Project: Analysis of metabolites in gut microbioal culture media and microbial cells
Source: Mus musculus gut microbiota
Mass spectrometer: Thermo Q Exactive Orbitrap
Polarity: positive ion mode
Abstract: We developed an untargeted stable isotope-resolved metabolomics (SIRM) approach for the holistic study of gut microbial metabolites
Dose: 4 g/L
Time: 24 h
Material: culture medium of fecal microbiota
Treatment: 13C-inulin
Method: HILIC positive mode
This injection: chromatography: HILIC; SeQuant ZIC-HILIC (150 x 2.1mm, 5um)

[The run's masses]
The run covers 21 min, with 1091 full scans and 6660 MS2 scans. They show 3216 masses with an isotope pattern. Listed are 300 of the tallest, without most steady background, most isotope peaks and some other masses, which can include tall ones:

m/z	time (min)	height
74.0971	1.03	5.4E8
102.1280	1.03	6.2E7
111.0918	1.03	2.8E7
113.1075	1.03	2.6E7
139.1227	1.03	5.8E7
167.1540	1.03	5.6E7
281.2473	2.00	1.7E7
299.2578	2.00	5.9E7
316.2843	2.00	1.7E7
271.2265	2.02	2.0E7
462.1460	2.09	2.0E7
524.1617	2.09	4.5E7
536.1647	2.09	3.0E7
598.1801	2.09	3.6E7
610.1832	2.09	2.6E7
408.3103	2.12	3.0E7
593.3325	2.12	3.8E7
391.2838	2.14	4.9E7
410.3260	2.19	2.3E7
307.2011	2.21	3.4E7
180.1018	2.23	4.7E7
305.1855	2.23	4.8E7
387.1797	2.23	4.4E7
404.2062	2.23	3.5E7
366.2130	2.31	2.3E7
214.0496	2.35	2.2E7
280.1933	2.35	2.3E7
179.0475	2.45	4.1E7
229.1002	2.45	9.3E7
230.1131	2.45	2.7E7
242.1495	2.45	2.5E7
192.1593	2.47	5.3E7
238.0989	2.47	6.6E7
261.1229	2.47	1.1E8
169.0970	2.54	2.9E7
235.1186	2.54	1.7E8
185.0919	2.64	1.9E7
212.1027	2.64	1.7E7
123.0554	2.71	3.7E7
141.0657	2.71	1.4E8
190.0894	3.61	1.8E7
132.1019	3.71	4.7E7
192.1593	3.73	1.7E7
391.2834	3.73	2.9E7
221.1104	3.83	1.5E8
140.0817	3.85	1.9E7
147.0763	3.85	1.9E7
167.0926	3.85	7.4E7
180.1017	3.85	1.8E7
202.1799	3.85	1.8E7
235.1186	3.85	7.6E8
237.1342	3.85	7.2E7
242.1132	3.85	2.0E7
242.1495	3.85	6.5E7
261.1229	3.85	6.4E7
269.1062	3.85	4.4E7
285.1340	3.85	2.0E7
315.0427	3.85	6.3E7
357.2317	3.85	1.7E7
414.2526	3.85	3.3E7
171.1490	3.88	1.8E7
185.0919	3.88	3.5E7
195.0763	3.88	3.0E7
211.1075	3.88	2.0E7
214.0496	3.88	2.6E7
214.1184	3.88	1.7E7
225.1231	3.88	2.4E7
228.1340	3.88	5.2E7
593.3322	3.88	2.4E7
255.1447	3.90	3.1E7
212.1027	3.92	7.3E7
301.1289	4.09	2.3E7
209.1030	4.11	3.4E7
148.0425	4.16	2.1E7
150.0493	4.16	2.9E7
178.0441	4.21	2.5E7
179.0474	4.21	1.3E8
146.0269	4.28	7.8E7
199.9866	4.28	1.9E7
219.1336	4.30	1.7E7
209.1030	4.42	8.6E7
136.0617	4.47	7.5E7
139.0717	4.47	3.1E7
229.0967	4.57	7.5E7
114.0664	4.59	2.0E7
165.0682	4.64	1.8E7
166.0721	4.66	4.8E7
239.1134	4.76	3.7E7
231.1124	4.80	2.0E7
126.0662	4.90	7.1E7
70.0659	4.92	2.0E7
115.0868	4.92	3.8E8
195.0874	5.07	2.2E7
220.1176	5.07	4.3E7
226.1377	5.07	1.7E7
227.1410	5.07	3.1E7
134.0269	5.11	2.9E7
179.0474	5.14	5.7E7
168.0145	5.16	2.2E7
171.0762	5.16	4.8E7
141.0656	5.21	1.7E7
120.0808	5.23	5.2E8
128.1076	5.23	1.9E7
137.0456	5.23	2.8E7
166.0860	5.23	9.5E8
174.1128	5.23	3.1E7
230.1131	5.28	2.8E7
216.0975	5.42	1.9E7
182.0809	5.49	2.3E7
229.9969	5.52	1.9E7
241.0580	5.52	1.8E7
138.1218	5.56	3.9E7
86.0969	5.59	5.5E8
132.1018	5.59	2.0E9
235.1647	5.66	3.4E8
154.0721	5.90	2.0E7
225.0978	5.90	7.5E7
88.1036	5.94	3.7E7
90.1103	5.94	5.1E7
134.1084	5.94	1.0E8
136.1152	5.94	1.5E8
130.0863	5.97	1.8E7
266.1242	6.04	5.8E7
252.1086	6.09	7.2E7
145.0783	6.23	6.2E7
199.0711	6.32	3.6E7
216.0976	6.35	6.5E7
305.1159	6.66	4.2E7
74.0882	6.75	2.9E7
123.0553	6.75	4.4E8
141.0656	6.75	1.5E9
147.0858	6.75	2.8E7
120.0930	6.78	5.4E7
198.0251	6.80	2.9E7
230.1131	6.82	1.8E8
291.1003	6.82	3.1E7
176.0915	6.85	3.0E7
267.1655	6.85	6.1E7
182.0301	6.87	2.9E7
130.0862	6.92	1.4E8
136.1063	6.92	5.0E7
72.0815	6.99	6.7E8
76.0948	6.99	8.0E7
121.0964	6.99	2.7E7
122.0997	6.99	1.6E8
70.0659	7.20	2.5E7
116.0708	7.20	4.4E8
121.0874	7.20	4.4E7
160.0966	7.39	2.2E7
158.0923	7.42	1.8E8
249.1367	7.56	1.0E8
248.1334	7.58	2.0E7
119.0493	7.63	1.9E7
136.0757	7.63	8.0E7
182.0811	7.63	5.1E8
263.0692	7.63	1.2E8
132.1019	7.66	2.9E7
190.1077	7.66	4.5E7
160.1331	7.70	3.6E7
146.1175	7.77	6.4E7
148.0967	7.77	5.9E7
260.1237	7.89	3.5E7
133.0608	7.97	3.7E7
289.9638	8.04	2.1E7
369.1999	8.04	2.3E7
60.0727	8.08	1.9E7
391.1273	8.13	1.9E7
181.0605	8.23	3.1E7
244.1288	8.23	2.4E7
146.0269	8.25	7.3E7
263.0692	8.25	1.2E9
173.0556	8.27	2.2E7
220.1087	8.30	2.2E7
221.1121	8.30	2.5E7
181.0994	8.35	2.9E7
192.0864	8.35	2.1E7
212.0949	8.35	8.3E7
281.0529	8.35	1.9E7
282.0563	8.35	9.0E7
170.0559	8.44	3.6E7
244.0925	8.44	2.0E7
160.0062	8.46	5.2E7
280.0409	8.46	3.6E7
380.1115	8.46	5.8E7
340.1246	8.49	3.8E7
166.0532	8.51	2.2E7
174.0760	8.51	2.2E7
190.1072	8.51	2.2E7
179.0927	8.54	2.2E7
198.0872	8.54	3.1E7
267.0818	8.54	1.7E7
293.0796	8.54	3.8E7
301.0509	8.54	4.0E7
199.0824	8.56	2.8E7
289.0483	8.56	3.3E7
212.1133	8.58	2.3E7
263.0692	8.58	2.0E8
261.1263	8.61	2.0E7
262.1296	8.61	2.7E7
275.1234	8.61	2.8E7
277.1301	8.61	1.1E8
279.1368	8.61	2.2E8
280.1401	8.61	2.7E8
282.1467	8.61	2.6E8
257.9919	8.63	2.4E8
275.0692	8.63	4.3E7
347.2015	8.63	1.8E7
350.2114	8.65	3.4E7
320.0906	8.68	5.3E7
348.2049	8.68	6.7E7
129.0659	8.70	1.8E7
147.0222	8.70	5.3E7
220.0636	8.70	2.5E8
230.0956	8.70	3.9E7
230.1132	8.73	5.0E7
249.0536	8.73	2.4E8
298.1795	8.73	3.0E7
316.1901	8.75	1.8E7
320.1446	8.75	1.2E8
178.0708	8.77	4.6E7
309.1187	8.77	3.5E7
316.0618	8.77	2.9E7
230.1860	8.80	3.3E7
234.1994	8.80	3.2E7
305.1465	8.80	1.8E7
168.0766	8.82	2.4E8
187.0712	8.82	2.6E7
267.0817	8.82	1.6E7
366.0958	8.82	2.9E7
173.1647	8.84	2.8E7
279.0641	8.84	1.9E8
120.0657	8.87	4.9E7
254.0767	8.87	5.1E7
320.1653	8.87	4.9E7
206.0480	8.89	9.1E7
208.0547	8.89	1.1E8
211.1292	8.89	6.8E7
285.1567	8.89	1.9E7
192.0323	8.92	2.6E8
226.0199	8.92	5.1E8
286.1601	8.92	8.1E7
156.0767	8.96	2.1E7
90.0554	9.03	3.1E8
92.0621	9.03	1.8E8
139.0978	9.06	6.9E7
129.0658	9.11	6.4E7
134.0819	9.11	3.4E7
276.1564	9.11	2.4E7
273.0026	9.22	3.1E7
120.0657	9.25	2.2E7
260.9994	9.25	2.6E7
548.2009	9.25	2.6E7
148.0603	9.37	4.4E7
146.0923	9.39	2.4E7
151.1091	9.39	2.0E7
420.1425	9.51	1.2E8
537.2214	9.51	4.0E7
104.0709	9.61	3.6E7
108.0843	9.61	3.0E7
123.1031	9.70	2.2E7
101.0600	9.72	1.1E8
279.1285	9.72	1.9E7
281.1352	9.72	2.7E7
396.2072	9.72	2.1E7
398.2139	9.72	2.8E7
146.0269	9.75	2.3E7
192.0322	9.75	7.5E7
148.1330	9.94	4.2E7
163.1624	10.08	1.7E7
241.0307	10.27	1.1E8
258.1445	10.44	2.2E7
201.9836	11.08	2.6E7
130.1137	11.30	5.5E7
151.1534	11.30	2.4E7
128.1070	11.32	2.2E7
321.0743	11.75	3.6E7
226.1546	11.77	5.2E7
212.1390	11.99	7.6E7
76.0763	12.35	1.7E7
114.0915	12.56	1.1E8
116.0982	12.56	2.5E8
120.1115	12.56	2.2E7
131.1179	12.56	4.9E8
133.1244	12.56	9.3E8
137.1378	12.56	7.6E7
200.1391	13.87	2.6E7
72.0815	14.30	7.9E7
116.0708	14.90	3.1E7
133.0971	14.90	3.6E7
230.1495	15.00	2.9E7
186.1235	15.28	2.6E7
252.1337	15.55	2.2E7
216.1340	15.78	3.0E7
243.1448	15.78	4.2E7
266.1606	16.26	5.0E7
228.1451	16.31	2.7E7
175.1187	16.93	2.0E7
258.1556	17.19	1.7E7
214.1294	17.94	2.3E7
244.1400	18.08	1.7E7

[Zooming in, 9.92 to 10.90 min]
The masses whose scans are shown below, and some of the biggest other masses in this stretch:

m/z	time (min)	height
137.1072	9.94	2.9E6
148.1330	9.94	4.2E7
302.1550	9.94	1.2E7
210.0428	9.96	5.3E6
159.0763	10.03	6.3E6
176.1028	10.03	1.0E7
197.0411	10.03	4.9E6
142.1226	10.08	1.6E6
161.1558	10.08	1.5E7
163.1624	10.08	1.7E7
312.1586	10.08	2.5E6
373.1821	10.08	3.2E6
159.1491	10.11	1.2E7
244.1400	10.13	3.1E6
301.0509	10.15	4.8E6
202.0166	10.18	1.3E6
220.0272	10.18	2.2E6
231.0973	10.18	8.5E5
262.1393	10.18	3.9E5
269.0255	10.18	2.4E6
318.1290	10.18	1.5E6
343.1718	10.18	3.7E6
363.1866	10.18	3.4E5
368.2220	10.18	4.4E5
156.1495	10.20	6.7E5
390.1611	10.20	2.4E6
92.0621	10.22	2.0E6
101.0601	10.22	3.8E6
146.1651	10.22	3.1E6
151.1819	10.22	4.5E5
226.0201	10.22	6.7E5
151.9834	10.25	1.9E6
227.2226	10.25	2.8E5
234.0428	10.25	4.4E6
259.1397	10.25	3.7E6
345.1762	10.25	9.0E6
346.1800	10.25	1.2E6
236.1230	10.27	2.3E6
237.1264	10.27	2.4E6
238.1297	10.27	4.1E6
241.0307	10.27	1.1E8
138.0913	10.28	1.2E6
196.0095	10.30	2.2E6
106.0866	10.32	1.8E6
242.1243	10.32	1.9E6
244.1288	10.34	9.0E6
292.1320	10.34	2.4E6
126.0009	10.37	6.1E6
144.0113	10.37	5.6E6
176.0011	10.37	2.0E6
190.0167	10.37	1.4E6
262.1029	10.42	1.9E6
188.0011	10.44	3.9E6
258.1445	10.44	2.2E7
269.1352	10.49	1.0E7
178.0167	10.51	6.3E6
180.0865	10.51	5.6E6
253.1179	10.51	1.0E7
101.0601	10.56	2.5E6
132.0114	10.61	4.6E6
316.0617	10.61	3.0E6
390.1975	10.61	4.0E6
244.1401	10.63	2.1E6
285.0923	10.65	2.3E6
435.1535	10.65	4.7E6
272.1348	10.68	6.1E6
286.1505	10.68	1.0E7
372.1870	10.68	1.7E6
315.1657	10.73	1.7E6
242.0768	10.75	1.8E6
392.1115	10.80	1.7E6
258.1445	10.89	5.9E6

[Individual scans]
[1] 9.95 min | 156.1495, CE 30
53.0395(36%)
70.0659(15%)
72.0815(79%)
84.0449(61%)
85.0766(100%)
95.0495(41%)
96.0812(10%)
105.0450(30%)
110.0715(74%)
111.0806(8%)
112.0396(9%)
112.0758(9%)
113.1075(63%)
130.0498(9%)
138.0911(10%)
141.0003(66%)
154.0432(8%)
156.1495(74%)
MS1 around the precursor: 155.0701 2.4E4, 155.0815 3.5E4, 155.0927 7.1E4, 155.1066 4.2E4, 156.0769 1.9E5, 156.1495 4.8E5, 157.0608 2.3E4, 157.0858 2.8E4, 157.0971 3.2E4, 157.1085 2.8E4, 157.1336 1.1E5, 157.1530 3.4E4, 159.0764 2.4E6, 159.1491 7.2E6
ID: Best ion formula, uncertain: C8H18N3+. (p = 0.80).
Assigned peaks:
- 53.0395 = C4H5+ (loss of C4H13N3)
- 70.0659 = C4H8N+ (loss of C4H10N2)
- 72.0815 = C4H10N+ (loss of C4H8N2)
- 85.0766 = C4H9N2+ (loss of C4H9N)
- 96.0812 = C6H10N+ (loss of C2H8N2)
- 113.1075 = C6H13N2+ (loss of C2H5N)
- 156.1495 = C8H18N3+ precursor

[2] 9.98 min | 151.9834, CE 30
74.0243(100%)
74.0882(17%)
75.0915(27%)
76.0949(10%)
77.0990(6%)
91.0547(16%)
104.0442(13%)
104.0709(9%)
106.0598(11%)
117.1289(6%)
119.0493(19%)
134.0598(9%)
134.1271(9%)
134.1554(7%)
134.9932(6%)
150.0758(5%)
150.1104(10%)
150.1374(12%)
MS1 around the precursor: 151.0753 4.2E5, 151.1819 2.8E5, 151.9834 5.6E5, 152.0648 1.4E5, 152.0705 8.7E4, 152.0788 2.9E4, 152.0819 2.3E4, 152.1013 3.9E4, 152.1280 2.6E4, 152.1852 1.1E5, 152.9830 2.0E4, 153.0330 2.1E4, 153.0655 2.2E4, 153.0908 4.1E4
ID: Best ion formula, uncertain: C3H6NO2S2+. This scan alone may not settle the call.

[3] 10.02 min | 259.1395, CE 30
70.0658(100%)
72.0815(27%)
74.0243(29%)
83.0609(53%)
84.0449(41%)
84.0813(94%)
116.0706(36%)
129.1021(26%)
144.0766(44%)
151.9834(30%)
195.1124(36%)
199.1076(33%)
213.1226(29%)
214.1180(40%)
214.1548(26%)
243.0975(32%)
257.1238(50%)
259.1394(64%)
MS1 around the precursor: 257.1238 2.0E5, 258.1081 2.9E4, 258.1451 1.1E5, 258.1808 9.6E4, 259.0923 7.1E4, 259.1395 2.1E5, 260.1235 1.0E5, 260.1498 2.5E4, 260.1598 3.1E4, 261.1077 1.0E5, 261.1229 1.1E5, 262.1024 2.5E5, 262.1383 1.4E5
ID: C10H19N4O4+; most likely C10H18N4O4 as [M+H]+. No structure assigned. (p = 0.83). Likely class: Carboxylic acids and derivatives. This scan alone may not settle the call.
Ranked candidates for C10H18N4O4 [M+H]+:
- NC(CCCN=C1NC(=O)C(CCO)N1)C(=O)O: 0.15
- CC1(CO)NC(=NCCCC(N)C(=O)O)NC1=O: 0.05
- not listed: 0.80
Assigned peaks:
- 70.0658 = C4H8N+ (loss of C6H11N3O4)
- 72.0815 = C4H10N+ (loss of C6H9N3O4)
- 74.0243 = C2H4NO2+ (loss of C8H15N3O2)
- 83.0609 = C4H7N2+ (loss of C6H12N2O4)
- 84.0449 = C4H6NO+ (loss of C6H13N3O3)
- 84.0813 = C5H10N+ (loss of C5H9N3O4)
- 116.0706 = C5H10NO2+ (loss of C5H9N3O2)
- 129.1021 = C6H13N2O+ (loss of C4H6N2O3)
- 144.0766 = C5H10N3O2+ (loss of C5H9NO2)
- 199.1076 = C9H15N2O3+ (loss of CH4N2O)
- 214.1180 = C9H16N3O3+ (loss of CH3NO)
- 259.1394 = C10H19N4O4+ precursor

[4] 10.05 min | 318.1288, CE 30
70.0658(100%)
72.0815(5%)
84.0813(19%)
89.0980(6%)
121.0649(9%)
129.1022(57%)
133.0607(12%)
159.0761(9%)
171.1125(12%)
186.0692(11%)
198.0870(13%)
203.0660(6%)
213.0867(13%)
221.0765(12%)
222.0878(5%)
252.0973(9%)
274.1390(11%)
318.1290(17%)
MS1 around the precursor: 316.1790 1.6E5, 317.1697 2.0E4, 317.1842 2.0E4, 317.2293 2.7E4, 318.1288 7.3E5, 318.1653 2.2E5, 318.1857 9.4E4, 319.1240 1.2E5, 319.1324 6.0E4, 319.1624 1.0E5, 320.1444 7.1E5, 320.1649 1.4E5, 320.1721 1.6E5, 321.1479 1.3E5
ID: Best formula C12H19N3O7 as [M+H]+; not identified further.
Assigned peaks:
- 70.0658 = C4H8N+
- 72.0815 = C4H10N+
- 84.0813 = C5H10N+
- 121.0649 = C8H9O+ (loss of C4H11N3O6)
- 129.1022 = C6H13N2O+ (loss of C6H7NO6)
- 133.0607 = C4H9N2O3+ (loss of C8H11NO4)
- 159.0761 = C6H11N2O3+ (loss of C6H9NO4)
- 171.1125 = C8H15N2O2+ (loss of C4H5NO5)
- 198.0870 = C8H12N3O3+ (loss of C4H8O4)
- 203.0660 = C7H11N2O5+ (loss of C5H9NO2)
- 213.0867 = C9H13N2O4+ (loss of C3H7NO3)
- 221.0765 = C7H13N2O6+ (loss of C5H7NO)
- 222.0878 = C10H12N3O3+
- 252.0973 = C11H14N3O4+
- 274.1390 = C11H20N3O5+ (loss of CO2)
- 318.1290 = C12H20N3O7+ precursor

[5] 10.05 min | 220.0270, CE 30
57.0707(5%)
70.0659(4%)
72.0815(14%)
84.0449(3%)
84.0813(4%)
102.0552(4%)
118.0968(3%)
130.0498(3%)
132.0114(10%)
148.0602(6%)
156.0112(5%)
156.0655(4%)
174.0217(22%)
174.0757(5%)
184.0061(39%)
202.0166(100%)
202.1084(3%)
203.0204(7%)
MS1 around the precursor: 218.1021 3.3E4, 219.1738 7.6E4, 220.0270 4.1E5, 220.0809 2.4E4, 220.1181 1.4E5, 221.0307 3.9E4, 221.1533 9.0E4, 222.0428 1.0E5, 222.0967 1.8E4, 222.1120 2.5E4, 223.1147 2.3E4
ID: Ion formula C7H10NO5S+; adduct and structure open. (p = 0.98). Likely class: Carboxylic acids and derivatives.
Ranked candidates for C7H9NO5S [M+H]+:
- O=C(O)CC1SCC(C(=O)O)NC1=O (in silico): 0.09
- O=C(O)C=CC(=O)NC(CS)C(=O)O (in silico): 0.04
- not listed: 0.87
Assigned peaks:
- 57.0707 = C4H9+ (loss of C3HNO5S)
- 70.0659 = C4H8N+ (loss of C3H2O5S)
- 72.0815 = C4H10N+ (loss of C3O5S)
- 84.0813 = C5H10N+ (loss of C2O5S)
- 132.0114 = C4H6NO2S+ (loss of C3H4O3)
- 148.0602 = C5H10NO4+ (loss of C2OS)
- 156.0112 = C6H6NO2S+ (loss of CH2O2 + H2O)
- 174.0217 = C6H8NO3S+ (loss of CH2O2)
- 184.0061 = C7H6NO3S+ (loss of 2 H2O)
- 202.0166 = C7H8NO4S+ (loss of H2O)

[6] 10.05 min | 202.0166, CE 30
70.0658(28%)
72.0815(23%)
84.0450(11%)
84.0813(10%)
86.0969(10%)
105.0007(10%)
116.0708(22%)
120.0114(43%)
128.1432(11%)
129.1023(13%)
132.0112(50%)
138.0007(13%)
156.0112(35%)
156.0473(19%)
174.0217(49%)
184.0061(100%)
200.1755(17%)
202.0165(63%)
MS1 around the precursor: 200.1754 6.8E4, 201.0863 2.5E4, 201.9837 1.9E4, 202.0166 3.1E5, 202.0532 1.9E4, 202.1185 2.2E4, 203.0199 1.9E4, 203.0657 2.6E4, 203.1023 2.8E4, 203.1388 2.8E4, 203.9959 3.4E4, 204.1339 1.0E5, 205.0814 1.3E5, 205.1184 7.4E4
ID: Elutes with scan 5, whose fragments include this mass, so it may be a piece broken off in the ion source. Going by this scan only: Best ion formula, uncertain: C7H8NO4S+. (p = 0.86).
Assigned peaks:
- 70.0658 = C4H8N+ (loss of C3O4S)
- 84.0450 = C4H6NO+ (loss of C3H2O3S)
- 105.0007 = C3H5O2S+ (loss of C4H3NO2)
- 120.0114 = C3H6NO2S+ (loss of C4H2O2)
- 132.0112 = C4H6NO2S+ (loss of C3H2O2)
- 138.0007 = C6H4NOS+ (loss of CH2O2 + H2O)
- 156.0112 = C6H6NO2S+ (loss of CH2O2)
- 174.0217 = C6H8NO3S+ (loss of CO)
- 184.0061 = C7H6NO3S+ (loss of H2O)
- 202.0165 = C7H8NO4S+ precursor

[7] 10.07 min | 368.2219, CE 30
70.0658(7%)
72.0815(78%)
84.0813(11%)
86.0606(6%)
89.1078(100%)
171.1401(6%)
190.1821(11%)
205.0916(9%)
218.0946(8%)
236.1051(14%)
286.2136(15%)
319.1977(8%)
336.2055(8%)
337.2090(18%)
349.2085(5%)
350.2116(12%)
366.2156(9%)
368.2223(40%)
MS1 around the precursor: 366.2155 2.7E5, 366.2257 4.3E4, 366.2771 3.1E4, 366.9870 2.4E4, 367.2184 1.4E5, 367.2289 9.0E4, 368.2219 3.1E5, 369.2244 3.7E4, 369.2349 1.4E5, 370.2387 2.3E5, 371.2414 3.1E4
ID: Neutral losses: H2O to 350.2116. By mass alone: 89.1078 C4H13N2+, 86.0606 C4H8NO+, 84.0813 C5H10N+, 72.0815 C4H10N+, 70.0658 C4H8N+.

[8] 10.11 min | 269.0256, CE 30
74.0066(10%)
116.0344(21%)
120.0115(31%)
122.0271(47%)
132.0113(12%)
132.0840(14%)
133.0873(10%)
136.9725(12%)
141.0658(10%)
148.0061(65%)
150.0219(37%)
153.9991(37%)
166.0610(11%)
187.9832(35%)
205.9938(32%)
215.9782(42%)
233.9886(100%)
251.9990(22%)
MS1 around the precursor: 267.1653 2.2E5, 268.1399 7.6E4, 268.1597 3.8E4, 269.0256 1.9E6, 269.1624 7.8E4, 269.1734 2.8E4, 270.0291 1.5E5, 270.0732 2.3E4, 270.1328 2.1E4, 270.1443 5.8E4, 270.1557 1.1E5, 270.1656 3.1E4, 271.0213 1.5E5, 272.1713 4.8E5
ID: C7H13N2O5S2+; most likely C7H12N2O5S2 as [M+H]+. No structure assigned. (p = 0.99). Likely class: Carboxylic acids and derivatives.
Assigned peaks:
- 74.0066 = C2H4NS+ (loss of C5H9NO5S)
- 116.0344 = C4H6NO3+ (loss of C3H7NO2S2)
- 120.0115 = C3H6NO2S+ (loss of C4H7NO3S)
- 122.0271 = C3H8NO2S+ (loss of C4H5NO3S)
- 132.0113 = C4H6NO2S+ (loss of C3H7NO3S)
- 136.9725 = C3H5O2S2+ (loss of C4H8N2O3)
- 141.0658 = C6H9N2O2+ (loss of CH4O3S2)
- 148.0061 = C4H6NO3S+ (loss of C3H7NO2S)
- 150.0219 = C4H8NO3S+ (loss of C3H5NO2S)
- 153.9991 = C3H8NO2S2+ (loss of C4H5NO3)
- 187.9832 = C6H6NO2S2+
- 205.9938 = C6H8NO3S2+ (loss of CH5NO2)
- 215.9782 = C7H6NO3S2+ (loss of 2 H2O + NH3)
- 233.9886 = C7H8NO4S2+ (loss of H2O + NH3)
- 251.9990 = C7H10NO5S2+ (loss of NH3)

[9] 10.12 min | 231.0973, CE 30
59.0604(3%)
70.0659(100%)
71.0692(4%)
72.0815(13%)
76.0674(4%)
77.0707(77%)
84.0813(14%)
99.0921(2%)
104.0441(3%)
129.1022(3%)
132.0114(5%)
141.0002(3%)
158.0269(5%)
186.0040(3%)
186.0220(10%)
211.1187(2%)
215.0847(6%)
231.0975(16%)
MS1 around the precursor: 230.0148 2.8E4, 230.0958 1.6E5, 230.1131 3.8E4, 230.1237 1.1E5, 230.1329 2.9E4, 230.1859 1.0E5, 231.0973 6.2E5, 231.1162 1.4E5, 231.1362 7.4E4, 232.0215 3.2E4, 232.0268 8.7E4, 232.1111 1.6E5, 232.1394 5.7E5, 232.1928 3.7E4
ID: C9H15N2O5+; most likely C9H14N2O5 as [M+H]+. No structure assigned. (p = 0.99).
Ranked candidates for C9H14N2O5 [M+H]+:
- H-Pro-Asp-OH, O=C(O)CC(NC(=O)C1CCCN1)C(=O)O: 0.50
- not listed: 0.50
Assigned peaks:
- 70.0659 = C4H8N+ (loss of C5H7NO5)
- 72.0815 = C4H10N+ (loss of C5H5NO5)
- 77.0707 = C2H9N2O+ (loss of C7H6O4)
- 84.0813 = C5H10N+ (loss of C4H5NO5)
- 231.0975 = C9H15N2O5+ precursor

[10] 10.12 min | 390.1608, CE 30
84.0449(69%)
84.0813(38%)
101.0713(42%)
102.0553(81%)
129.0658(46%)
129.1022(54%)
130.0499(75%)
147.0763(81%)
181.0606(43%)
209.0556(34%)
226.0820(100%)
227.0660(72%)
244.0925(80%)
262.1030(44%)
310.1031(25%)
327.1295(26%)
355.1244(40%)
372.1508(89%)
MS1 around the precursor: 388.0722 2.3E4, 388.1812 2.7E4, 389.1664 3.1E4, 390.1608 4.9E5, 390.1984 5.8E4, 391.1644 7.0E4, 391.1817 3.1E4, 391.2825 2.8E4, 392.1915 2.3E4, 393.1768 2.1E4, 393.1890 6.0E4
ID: [M+H]+ of C14H23N5O8; a weak lead is Gln-Asp-Gln, NC(=O)CCC(N)C(=O)NC(CC(=O)O)C(=O)NC(CCC(N)=O)C(=O)O or something close to it. (p = 0.52).
Ranked candidates for C14H23N5O8 [M+H]+:
- Gln-Asp-Gln, NC(=O)CCC(N)C(=O)NC(CC(=O)O)C(=O)NC(CCC(N)=O)C(=O)O: 0.15
- not listed: 0.85
Assigned peaks:
- 84.0449 = C4H6NO+
- 84.0813 = C5H10N+
- 101.0713 = C4H9N2O+
- 102.0553 = C4H8NO2+
- 129.0658 = C5H9N2O2+
- 129.1022 = C6H13N2O+
- 130.0499 = C5H8NO3+
- 147.0763 = C5H11N2O3+
- 181.0606 = C8H9N2O3+
- 209.0556 = C9H9N2O4+ (loss of C5H15N3O4)
- 226.0820 = C9H12N3O4+ (loss of C5H12N2O4)
- 227.0660 = C9H11N2O5+ (loss of C5H13N3O3)
- 244.0925 = C9H14N3O5+ (loss of C5H10N2O3)
- 262.1030 = C9H16N3O6+ (loss of C5H8N2O2)
- 310.1031 = C13H16N3O6+
- 327.1295 = C13H19N4O6+ (loss of CH5NO2)
- 355.1244 = C14H19N4O7+ (loss of H2O + NH3)
- 372.1508 = C14H22N5O7+ (loss of H2O)

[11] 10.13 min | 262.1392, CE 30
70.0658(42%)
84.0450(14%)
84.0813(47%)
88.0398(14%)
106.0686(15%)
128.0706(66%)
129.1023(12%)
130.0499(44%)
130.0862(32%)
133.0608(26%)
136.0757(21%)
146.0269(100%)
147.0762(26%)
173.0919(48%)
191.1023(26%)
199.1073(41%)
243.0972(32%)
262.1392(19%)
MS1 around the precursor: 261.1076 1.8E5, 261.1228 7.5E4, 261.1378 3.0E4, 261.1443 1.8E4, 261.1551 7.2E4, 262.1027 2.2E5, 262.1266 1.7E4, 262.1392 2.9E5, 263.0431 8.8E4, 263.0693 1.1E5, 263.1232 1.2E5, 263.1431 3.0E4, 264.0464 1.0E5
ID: Ion formula C10H20N3O5+; adduct and structure open. This ion alone may not settle the call. (p = 0.92).
Assigned peaks:
- 70.0658 = C4H8N+ (loss of C6H12N2O5)
- 84.0450 = C4H6NO+ (loss of C6H14N2O4)
- 84.0813 = C5H10N+ (loss of C5H10N2O5)
- 88.0398 = C3H6NO2+ (loss of C7H14N2O3)
- 128.0706 = C6H10NO2+ (loss of C4H10N2O3)
- 129.1023 = C6H13N2O+ (loss of C4H7NO4)
- 130.0499 = C5H8NO3+ (loss of C5H12N2O2)
- 130.0862 = C6H12NO2+ (loss of C4H8N2O3)
- 133.0608 = C4H9N2O3+ (loss of C6H11NO2)
- 136.0757 = C8H10NO+
- 147.0762 = C5H11N2O3+ (loss of C5H9NO2)
- 173.0919 = C7H13N2O3+ (loss of C3H7NO2)
- 191.1023 = C7H15N2O4+ (loss of C3H5NO)
- 199.1073 = C9H15N2O3+ (loss of CH5NO2)
- 262.1392 = C10H20N3O5+ precursor

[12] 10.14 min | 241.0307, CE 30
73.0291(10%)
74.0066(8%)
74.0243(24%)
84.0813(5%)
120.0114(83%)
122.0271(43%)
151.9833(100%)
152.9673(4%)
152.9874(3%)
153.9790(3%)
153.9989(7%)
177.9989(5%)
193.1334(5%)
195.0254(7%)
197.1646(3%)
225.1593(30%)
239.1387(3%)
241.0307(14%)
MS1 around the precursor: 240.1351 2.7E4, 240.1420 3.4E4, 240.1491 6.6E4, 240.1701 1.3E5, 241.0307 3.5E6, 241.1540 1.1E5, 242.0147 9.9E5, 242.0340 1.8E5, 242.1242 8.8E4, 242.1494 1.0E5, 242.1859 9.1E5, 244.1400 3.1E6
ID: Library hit: Cystine; C6H12N2O4S2; [M+H]+; NC(CSSCC(N)C(=O)O)C(=O)O. Compound class: Organic acids and derivatives > Carboxylic acids and derivatives.
Assigned peaks:
- 74.0066 = C2H4NS+ (loss of C4H9NO4S)
- 74.0243 = C2H4NO2+ (loss of C4H9NO2S2)
- 120.0114 = C3H6NO2S+ (loss of C3H7NO2S)
- 122.0271 = C3H8NO2S+ (loss of C3H5NO2S)
- 151.9833 = C3H6NO2S2+ (loss of C3H7NO2)
- 153.9989 = C3H8NO2S2+ (loss of C3H5NO2)
- 177.9989 = C5H8NO2S2+ (loss of CH5NO2)
- 195.0254 = C5H11N2O2S2+ (loss of CH2O2)
- 241.0307 = C6H13N2O4S2+ precursor

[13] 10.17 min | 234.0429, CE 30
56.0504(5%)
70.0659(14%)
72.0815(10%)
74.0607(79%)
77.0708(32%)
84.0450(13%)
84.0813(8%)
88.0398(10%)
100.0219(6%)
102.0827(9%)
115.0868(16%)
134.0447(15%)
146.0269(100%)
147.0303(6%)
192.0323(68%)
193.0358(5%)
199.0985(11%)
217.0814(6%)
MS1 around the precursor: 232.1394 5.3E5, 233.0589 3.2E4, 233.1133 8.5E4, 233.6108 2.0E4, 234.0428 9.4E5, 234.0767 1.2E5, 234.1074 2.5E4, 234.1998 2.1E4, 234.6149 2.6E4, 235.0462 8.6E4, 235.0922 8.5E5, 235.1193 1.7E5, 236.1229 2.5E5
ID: C8H12NO5S+; most likely C8H11NO5S as [M+H]+. No structure assigned. (p = 0.89). Likely class: Carboxylic acids and derivatives.
Ranked candidates for C8H11NO5S [M+H]+:
- 3-acetyl-2-methyl-1,3-thiazolidine-2,4-dicarboxylic acid, CC(=O)N1C(C(=O)O)CSC1(C)C(=O)O: 0.19
- 2-acetamido-3-[(E)-2-carboxyethenyl]sulfanylpropanoic acid, CC(=O)NC(CSC=CC(=O)O)C(=O)O: 0.03
- not listed: 0.78
Assigned peaks:
- 56.0504 = C3H6N+ (loss of C5H6O5S)
- 70.0659 = C4H8N+ (loss of C4H4O5S)
- 72.0815 = C4H10N+ (loss of C4H2O5S)
- 74.0607 = C3H8NO+ (loss of C5H4O4S)
- 84.0450 = C4H6NO+ (loss of C4H6O4S)
- 84.0813 = C5H10N+ (loss of C3H2O5S)
- 88.0398 = C3H6NO2+ (loss of C5H6O3S)
- 100.0219 = C4H6NS+ (loss of C4H6O5)
- 134.0447 = C4H8NO4+ (loss of C4H4OS)
- 146.0269 = C5H8NO2S+ (loss of C3H4O3)
- 192.0323 = C6H10NO4S+ (loss of C2H2O)

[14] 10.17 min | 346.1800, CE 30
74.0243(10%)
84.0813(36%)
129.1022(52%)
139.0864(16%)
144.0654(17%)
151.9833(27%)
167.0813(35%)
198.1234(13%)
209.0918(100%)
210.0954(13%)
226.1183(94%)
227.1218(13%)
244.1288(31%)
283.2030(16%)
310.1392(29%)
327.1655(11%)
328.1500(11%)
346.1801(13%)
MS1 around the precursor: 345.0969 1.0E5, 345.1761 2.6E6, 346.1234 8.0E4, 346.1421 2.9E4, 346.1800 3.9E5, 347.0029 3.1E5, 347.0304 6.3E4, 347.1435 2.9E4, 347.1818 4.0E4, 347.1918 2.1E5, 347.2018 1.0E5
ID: Best ion formula, uncertain: C14H25N4O6+. What was isolated is the M+1 isotope of that ion. (p = 0.81)

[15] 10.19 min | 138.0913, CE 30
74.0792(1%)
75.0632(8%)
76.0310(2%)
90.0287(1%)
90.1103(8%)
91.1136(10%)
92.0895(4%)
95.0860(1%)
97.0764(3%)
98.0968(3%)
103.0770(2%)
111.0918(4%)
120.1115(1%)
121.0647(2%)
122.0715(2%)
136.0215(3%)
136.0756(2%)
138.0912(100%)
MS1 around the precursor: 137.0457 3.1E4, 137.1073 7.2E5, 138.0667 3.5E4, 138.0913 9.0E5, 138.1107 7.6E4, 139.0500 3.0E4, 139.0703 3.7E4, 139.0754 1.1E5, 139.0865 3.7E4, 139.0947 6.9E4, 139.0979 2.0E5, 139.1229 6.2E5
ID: C8H12NO+; most likely C8H11NO as [M+H]+. No structure assigned.

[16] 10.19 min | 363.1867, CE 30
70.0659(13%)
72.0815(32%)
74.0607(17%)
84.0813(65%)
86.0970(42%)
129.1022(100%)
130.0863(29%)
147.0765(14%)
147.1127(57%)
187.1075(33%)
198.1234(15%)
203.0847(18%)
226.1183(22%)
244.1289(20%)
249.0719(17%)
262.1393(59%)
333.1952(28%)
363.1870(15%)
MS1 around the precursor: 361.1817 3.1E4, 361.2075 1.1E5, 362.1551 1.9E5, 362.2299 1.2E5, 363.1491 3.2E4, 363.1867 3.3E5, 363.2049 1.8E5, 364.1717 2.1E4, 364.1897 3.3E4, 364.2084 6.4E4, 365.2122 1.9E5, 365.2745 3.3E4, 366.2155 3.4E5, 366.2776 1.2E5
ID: C14H27N4O7+; most likely C14H26N4O7 as [M+H]+. No structure assigned. (p = 0.97).
Assigned peaks:
- 70.0659 = C4H8N+
- 72.0815 = C4H10N+
- 74.0607 = C3H8NO+
- 84.0813 = C5H10N+
- 86.0970 = C5H12N+
- 129.1022 = C6H13N2O+
- 130.0863 = C6H12NO2+
- 147.0765 = C5H11N2O3+
- 147.1127 = C6H15N2O2+
- 187.1075 = C8H15N2O3+ (loss of C6H12N2O4)
- 198.1234 = C9H16N3O2+ (loss of C5H11NO5)
- 226.1183 = C10H16N3O3+ (loss of C4H11NO4)
- 244.1289 = C10H18N3O4+ (loss of C4H9NO3)
- 249.0719 = C8H13N2O7+ (loss of C6H14N2)
- 262.1393 = C10H20N3O5+ (loss of C4H7NO2)
- 363.1870 = C14H27N4O7+ precursor

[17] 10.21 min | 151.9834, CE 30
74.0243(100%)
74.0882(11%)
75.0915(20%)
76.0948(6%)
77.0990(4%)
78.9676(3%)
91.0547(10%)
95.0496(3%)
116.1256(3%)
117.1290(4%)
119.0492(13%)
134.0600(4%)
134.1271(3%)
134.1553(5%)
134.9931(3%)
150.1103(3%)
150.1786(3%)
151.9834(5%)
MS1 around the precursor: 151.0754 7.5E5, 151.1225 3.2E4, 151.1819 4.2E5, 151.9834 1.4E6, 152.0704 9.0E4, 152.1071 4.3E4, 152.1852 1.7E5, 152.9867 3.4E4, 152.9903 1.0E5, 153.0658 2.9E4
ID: Best ion formula, uncertain: C3H6NO2S2+. This scan alone may not settle the call. (p = 0.89).
Ranked candidates for C3H5NO2S2 [M+H]+:
- O=C(O)C1NCSS1 (in silico): 0.08
- O=C(O)C1CSSN1 (in silico): 0.03
- not listed: 0.89
Assigned peaks:
- 74.0243 = C2H4NO2+ (loss of CH2S2)
- 151.9834 = C3H6NO2S2+ precursor

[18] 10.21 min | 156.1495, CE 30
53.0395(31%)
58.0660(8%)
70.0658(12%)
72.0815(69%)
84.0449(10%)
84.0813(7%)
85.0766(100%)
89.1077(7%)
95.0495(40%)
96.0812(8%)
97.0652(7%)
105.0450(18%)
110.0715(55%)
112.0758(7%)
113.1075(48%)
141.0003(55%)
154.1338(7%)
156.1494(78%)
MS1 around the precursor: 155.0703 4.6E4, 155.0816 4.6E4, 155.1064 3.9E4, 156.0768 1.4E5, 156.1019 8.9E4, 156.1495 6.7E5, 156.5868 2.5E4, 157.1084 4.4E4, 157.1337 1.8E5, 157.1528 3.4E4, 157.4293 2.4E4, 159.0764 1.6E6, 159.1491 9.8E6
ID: Best ion formula, uncertain: C8H18N3+. (p = 0.80).
Assigned peaks:
- 53.0395 = C4H5+ (loss of C4H13N3)
- 58.0660 = C3H8N+ (loss of C5H10N2)
- 70.0658 = C4H8N+ (loss of C4H10N2)
- 72.0815 = C4H10N+ (loss of C4H8N2)
- 84.0813 = C5H10N+ (loss of C3H8N2)
- 85.0766 = C4H9N2+ (loss of C4H9N)
- 89.1077 = C4H13N2+ (loss of C4H5N)
- 96.0812 = C6H10N+ (loss of C2H8N2)
- 113.1075 = C6H13N2+ (loss of C2H5N)
- 156.1494 = C8H18N3+ precursor

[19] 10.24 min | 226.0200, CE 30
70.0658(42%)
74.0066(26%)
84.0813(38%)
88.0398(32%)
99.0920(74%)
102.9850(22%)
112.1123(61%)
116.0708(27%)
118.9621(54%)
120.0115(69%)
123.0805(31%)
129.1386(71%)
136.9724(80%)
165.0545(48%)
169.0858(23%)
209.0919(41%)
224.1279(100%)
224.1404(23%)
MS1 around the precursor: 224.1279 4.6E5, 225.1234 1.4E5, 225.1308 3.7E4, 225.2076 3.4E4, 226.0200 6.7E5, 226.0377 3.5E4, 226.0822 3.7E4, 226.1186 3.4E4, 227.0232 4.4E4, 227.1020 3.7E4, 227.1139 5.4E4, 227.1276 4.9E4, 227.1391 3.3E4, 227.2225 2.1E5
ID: C6H12NO4S2+; most likely C6H11NO4S2 as [M+H]+. No structure assigned. Some main peaks are unassigned, so the spectrum may be mixed.

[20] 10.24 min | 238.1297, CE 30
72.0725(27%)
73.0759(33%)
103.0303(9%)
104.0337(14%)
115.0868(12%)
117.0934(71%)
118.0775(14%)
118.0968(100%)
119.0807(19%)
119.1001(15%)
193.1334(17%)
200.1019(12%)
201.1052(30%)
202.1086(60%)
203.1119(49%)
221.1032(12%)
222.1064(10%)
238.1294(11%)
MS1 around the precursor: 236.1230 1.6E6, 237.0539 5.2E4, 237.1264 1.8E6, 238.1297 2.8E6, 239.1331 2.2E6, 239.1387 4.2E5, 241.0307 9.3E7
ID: Neutral losses: NH3 to 221.1032, 2 H2O to 202.1086. By mass alone: 115.0868 C5H11N2O+, 73.0759 C3H9N2+.

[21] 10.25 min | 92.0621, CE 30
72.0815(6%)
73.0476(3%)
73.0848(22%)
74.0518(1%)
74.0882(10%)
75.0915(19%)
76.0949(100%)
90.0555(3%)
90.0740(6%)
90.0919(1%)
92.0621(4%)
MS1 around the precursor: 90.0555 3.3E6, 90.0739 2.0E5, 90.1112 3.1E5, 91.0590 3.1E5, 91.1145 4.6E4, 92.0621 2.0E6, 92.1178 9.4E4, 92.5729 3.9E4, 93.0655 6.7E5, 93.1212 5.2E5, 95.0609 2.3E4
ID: Unassigned.

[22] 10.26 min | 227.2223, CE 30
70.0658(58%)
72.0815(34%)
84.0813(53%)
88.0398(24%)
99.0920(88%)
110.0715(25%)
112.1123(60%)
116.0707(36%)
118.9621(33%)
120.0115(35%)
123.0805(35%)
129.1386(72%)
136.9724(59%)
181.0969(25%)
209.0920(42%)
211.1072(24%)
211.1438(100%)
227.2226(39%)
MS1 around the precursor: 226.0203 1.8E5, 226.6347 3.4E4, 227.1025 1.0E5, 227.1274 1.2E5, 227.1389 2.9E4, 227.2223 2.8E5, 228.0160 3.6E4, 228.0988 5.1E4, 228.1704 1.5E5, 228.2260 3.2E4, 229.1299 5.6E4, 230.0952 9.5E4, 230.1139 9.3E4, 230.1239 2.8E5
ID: By mass alone: 129.1386 C7H17N2+, 112.1123 C7H14N+, 99.0920 C5H11N2+, 84.0813 C5H10N+, 72.0815 C4H10N+, 70.0658 C4H8N+. Possible markers: 84.0813 (lysine or pipecolate immonium), 70.0658 (proline immonium). The spectrum may be mixed.

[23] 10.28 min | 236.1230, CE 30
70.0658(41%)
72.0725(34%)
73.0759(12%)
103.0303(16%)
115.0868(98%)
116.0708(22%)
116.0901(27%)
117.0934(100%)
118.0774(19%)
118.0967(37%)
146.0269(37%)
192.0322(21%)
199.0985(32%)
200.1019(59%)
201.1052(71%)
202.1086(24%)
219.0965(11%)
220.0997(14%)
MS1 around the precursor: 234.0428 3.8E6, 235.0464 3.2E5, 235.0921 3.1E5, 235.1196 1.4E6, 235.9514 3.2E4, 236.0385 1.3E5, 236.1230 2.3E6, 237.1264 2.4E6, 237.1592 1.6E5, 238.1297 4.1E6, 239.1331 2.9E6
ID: Neutral losses: NH3 to 219.0965, 2 H2O to 200.1019. By mass alone: 116.0708 C5H10NO2+, 115.0868 C5H11N2O+, 70.0658 C4H8N+. Possible markers: 70.0658 (proline immonium).

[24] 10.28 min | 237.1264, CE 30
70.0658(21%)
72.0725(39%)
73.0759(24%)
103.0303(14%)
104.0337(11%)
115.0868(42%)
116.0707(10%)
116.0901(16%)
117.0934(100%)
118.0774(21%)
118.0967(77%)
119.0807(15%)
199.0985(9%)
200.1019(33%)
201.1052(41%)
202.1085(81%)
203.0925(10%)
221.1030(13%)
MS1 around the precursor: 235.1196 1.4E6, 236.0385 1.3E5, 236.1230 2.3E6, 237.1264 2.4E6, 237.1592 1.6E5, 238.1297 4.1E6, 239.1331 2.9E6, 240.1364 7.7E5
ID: Neutral losses: 2 H2O to 201.1052. By mass alone: 116.0707 C5H10NO2+, 115.0868 C5H11N2O+, 73.0759 C3H9N2+, 70.0658 C4H8N+. Possible markers: 70.0658 (proline immonium).

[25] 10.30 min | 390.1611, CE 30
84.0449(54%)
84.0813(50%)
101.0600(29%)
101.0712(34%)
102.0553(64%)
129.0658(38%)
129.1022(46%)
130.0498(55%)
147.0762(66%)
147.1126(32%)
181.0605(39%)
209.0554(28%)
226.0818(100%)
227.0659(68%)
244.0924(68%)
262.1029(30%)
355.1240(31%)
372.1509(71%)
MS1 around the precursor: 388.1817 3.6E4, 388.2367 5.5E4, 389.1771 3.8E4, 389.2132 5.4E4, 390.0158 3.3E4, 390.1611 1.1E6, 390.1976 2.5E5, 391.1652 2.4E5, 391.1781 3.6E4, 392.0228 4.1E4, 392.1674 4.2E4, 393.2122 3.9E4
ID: [M+H]+ of C14H23N5O8; a weak lead is Gln-Asp-Gln, NC(=O)CCC(N)C(=O)NC(CC(=O)O)C(=O)NC(CCC(N)=O)C(=O)O or something close to it. (p = 0.52).
Ranked candidates for C14H23N5O8 [M+H]+:
- Gln-Asp-Gln, NC(=O)CCC(N)C(=O)NC(CC(=O)O)C(=O)NC(CCC(N)=O)C(=O)O: 0.15
- not listed: 0.85
Assigned peaks:
- 84.0449 = C4H6NO+
- 84.0813 = C5H10N+
- 101.0600 = C5H9O2+
- 101.0712 = C4H9N2O+
- 102.0553 = C4H8NO2+
- 129.0658 = C5H9N2O2+
- 129.1022 = C6H13N2O+
- 130.0498 = C5H8NO3+
- 147.0762 = C5H11N2O3+
- 147.1126 = C6H15N2O2+
- 181.0605 = C8H9N2O3+
- 209.0554 = C9H9N2O4+ (loss of C5H15N3O4)
- 226.0818 = C9H12N3O4+ (loss of C5H12N2O4)
- 227.0659 = C9H11N2O5+ (loss of C5H13N3O3)
- 244.0924 = C9H14N3O5+ (loss of C5H10N2O3)
- 262.1029 = C9H16N3O6+ (loss of C5H8N2O2)
- 355.1240 = C14H19N4O7+ (loss of H2O + NH3)
- 372.1509 = C14H22N5O7+ (loss of H2O)

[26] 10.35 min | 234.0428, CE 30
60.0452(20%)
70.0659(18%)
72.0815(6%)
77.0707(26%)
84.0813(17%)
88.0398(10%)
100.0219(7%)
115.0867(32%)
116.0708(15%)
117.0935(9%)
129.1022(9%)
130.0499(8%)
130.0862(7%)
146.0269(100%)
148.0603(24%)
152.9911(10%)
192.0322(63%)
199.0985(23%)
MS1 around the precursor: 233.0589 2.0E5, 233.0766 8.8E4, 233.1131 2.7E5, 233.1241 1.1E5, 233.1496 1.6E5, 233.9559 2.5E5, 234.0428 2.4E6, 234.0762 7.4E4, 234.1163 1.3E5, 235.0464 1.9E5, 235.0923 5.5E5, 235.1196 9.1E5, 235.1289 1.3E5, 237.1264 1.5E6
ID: C8H12NO5S+; most likely C8H11NO5S as [M+H]+. No structure assigned. (p = 0.89). Likely class: Carboxylic acids and derivatives.
Ranked candidates for C8H11NO5S [M+H]+:
- 3-acetyl-2-methyl-1,3-thiazolidine-2,4-dicarboxylic acid, CC(=O)N1C(C(=O)O)CSC1(C)C(=O)O: 0.19
- 2-acetamido-3-[(E)-2-carboxyethenyl]sulfanylpropanoic acid, CC(=O)NC(CSC=CC(=O)O)C(=O)O: 0.03
- not listed: 0.78
Assigned peaks:
- 60.0452 = C2H6NO+ (loss of C6H6O4S)
- 70.0659 = C4H8N+ (loss of C4H4O5S)
- 72.0815 = C4H10N+ (loss of C4H2O5S)
- 84.0813 = C5H10N+ (loss of C3H2O5S)
- 88.0398 = C3H6NO2+ (loss of C5H6O3S)
- 100.0219 = C4H6NS+ (loss of C4H6O5)
- 116.0708 = C5H10NO2+ (loss of C3H2O3S)
- 130.0499 = C5H8NO3+ (loss of C3H4O2S)
- 130.0862 = C6H12NO2+ (loss of C2O3S)
- 146.0269 = C5H8NO2S+ (loss of C3H4O3)
- 148.0603 = C5H10NO4+ (loss of C3H2OS)
- 192.0322 = C6H10NO4S+ (loss of C2H2O)

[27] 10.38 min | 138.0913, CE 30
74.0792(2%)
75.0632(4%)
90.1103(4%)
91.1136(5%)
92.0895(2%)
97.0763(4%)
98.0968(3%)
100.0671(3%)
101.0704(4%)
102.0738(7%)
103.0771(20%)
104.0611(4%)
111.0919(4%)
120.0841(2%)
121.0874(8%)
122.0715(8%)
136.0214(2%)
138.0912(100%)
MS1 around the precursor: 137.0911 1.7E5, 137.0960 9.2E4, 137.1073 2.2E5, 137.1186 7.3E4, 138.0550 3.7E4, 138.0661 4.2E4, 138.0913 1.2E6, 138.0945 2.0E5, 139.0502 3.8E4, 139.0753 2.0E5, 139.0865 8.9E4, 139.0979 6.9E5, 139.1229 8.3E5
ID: C8H12NO+; most likely C8H11NO as [M+H]+. No structure assigned.

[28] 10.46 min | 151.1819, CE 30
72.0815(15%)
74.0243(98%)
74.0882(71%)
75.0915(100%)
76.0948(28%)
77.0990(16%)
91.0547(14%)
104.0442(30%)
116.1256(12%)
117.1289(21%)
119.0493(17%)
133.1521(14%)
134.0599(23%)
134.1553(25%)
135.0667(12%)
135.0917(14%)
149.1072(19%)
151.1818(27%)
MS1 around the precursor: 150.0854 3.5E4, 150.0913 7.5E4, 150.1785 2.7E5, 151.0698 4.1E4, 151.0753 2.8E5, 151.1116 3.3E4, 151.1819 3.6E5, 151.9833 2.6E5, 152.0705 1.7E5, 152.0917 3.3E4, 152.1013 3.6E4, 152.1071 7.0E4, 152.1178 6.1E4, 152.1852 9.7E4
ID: No annotation. The spectrum may be mixed.

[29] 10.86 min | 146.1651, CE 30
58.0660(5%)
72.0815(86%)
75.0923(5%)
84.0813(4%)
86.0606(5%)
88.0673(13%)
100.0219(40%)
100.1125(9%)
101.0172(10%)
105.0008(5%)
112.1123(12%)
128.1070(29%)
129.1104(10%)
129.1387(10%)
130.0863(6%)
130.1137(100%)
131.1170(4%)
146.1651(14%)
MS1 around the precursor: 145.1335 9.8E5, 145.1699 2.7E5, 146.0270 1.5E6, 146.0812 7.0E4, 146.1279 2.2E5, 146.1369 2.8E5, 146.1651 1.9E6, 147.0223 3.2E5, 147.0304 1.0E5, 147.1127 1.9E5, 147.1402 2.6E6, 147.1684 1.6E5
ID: Ion formula C7H20N3+; adduct and structure open. Some main peaks are unassigned, so the spectrum may be mixed. The spectrum may be mixed.

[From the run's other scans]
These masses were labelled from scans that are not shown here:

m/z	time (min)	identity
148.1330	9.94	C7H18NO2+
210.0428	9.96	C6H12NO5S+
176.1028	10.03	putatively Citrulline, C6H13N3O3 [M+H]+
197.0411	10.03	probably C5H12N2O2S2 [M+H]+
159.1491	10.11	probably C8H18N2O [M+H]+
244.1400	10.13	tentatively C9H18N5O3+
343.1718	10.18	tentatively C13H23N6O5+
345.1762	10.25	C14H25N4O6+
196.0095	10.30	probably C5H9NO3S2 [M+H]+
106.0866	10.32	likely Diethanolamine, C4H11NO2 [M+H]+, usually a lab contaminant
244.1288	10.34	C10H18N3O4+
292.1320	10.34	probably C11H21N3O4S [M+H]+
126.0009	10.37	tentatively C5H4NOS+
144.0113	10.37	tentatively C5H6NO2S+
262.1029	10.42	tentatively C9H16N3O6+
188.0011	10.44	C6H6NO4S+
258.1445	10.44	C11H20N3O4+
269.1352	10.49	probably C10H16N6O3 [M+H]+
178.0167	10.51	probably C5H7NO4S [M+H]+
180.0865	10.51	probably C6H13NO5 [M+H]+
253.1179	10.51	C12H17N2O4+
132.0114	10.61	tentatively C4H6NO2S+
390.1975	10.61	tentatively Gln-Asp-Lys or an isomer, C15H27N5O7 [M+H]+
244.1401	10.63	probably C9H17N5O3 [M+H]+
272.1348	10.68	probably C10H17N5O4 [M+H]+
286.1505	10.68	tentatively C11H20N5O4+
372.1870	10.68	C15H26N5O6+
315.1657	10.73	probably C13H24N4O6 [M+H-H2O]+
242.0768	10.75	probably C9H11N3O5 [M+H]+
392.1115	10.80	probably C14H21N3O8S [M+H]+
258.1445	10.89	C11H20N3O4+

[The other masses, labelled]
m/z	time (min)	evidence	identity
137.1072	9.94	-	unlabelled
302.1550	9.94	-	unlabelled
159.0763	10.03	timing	probably [M+H-NH3]+ of the molecule that gives 176.1028 (putatively Citrulline)
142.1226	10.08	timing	probably [M+H-NH3]+ of the molecule that gives 159.1491 (C8H18N2O)
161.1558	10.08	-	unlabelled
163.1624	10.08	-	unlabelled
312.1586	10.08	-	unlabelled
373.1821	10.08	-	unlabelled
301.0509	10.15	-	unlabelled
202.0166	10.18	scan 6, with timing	C7H8NO4S+, probably an in-source fragment of the molecule that gives 220.0272 (C7H10NO5S+)
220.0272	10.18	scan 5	C7H10NO5S+
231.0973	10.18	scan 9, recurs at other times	probably C9H14N2O5 [M+H]+ (perhaps background, or a peak's tail)
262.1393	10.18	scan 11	probably C10H20N3O5+
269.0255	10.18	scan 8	probably C7H12N2O5S2 [M+H]+
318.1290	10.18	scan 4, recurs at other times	probably C12H19N3O7 [M+H]+ (perhaps background, or a peak's tail)
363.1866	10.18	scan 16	probably C14H26N4O7 [M+H]+
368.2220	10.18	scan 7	unlabelled
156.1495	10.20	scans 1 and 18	tentatively C8H18N3+
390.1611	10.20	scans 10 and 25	tentatively Gln-Asp-Gln or an isomer, C14H23N5O8 [M+H]+
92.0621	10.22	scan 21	unlabelled
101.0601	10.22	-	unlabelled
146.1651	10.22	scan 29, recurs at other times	probably C7H20N3+ (the spectrum may be mixed) (perhaps background, or a peak's tail)
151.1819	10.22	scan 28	unlabelled
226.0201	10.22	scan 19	probably C6H11NO4S2 [M+H]+ (the spectrum may be mixed)
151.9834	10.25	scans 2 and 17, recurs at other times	tentatively C3H6NO2S2+ (perhaps background, or a peak's tail)
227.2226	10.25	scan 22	unlabelled
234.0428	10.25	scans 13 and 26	probably C8H11NO5S [M+H]+
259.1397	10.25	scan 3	probably C10H18N4O4 [M+H]+
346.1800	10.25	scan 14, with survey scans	probably an isotope peak of 345.1762
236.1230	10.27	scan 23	unlabelled
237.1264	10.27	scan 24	unlabelled
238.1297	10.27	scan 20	unlabelled
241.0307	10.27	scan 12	putatively Cystine, C6H12N2O4S2 [M+H]+
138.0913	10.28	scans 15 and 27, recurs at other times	probably C8H11NO [M+H]+ (perhaps background, or a peak's tail)
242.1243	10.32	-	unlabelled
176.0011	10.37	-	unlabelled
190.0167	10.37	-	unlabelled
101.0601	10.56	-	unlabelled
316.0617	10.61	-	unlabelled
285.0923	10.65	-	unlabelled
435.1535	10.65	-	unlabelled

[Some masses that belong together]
- At 10.03 min, 2 masses probably come from one molecule, putatively Citrulline (C6H13N3O3): 176.1028 [M+H]+ and 159.0763 [M+H-NH3]+.
- At 10.11 min, 2 masses probably come from one molecule, C8H18N2O: 159.1491 [M+H]+ and 142.1226 [M+H-NH3]+.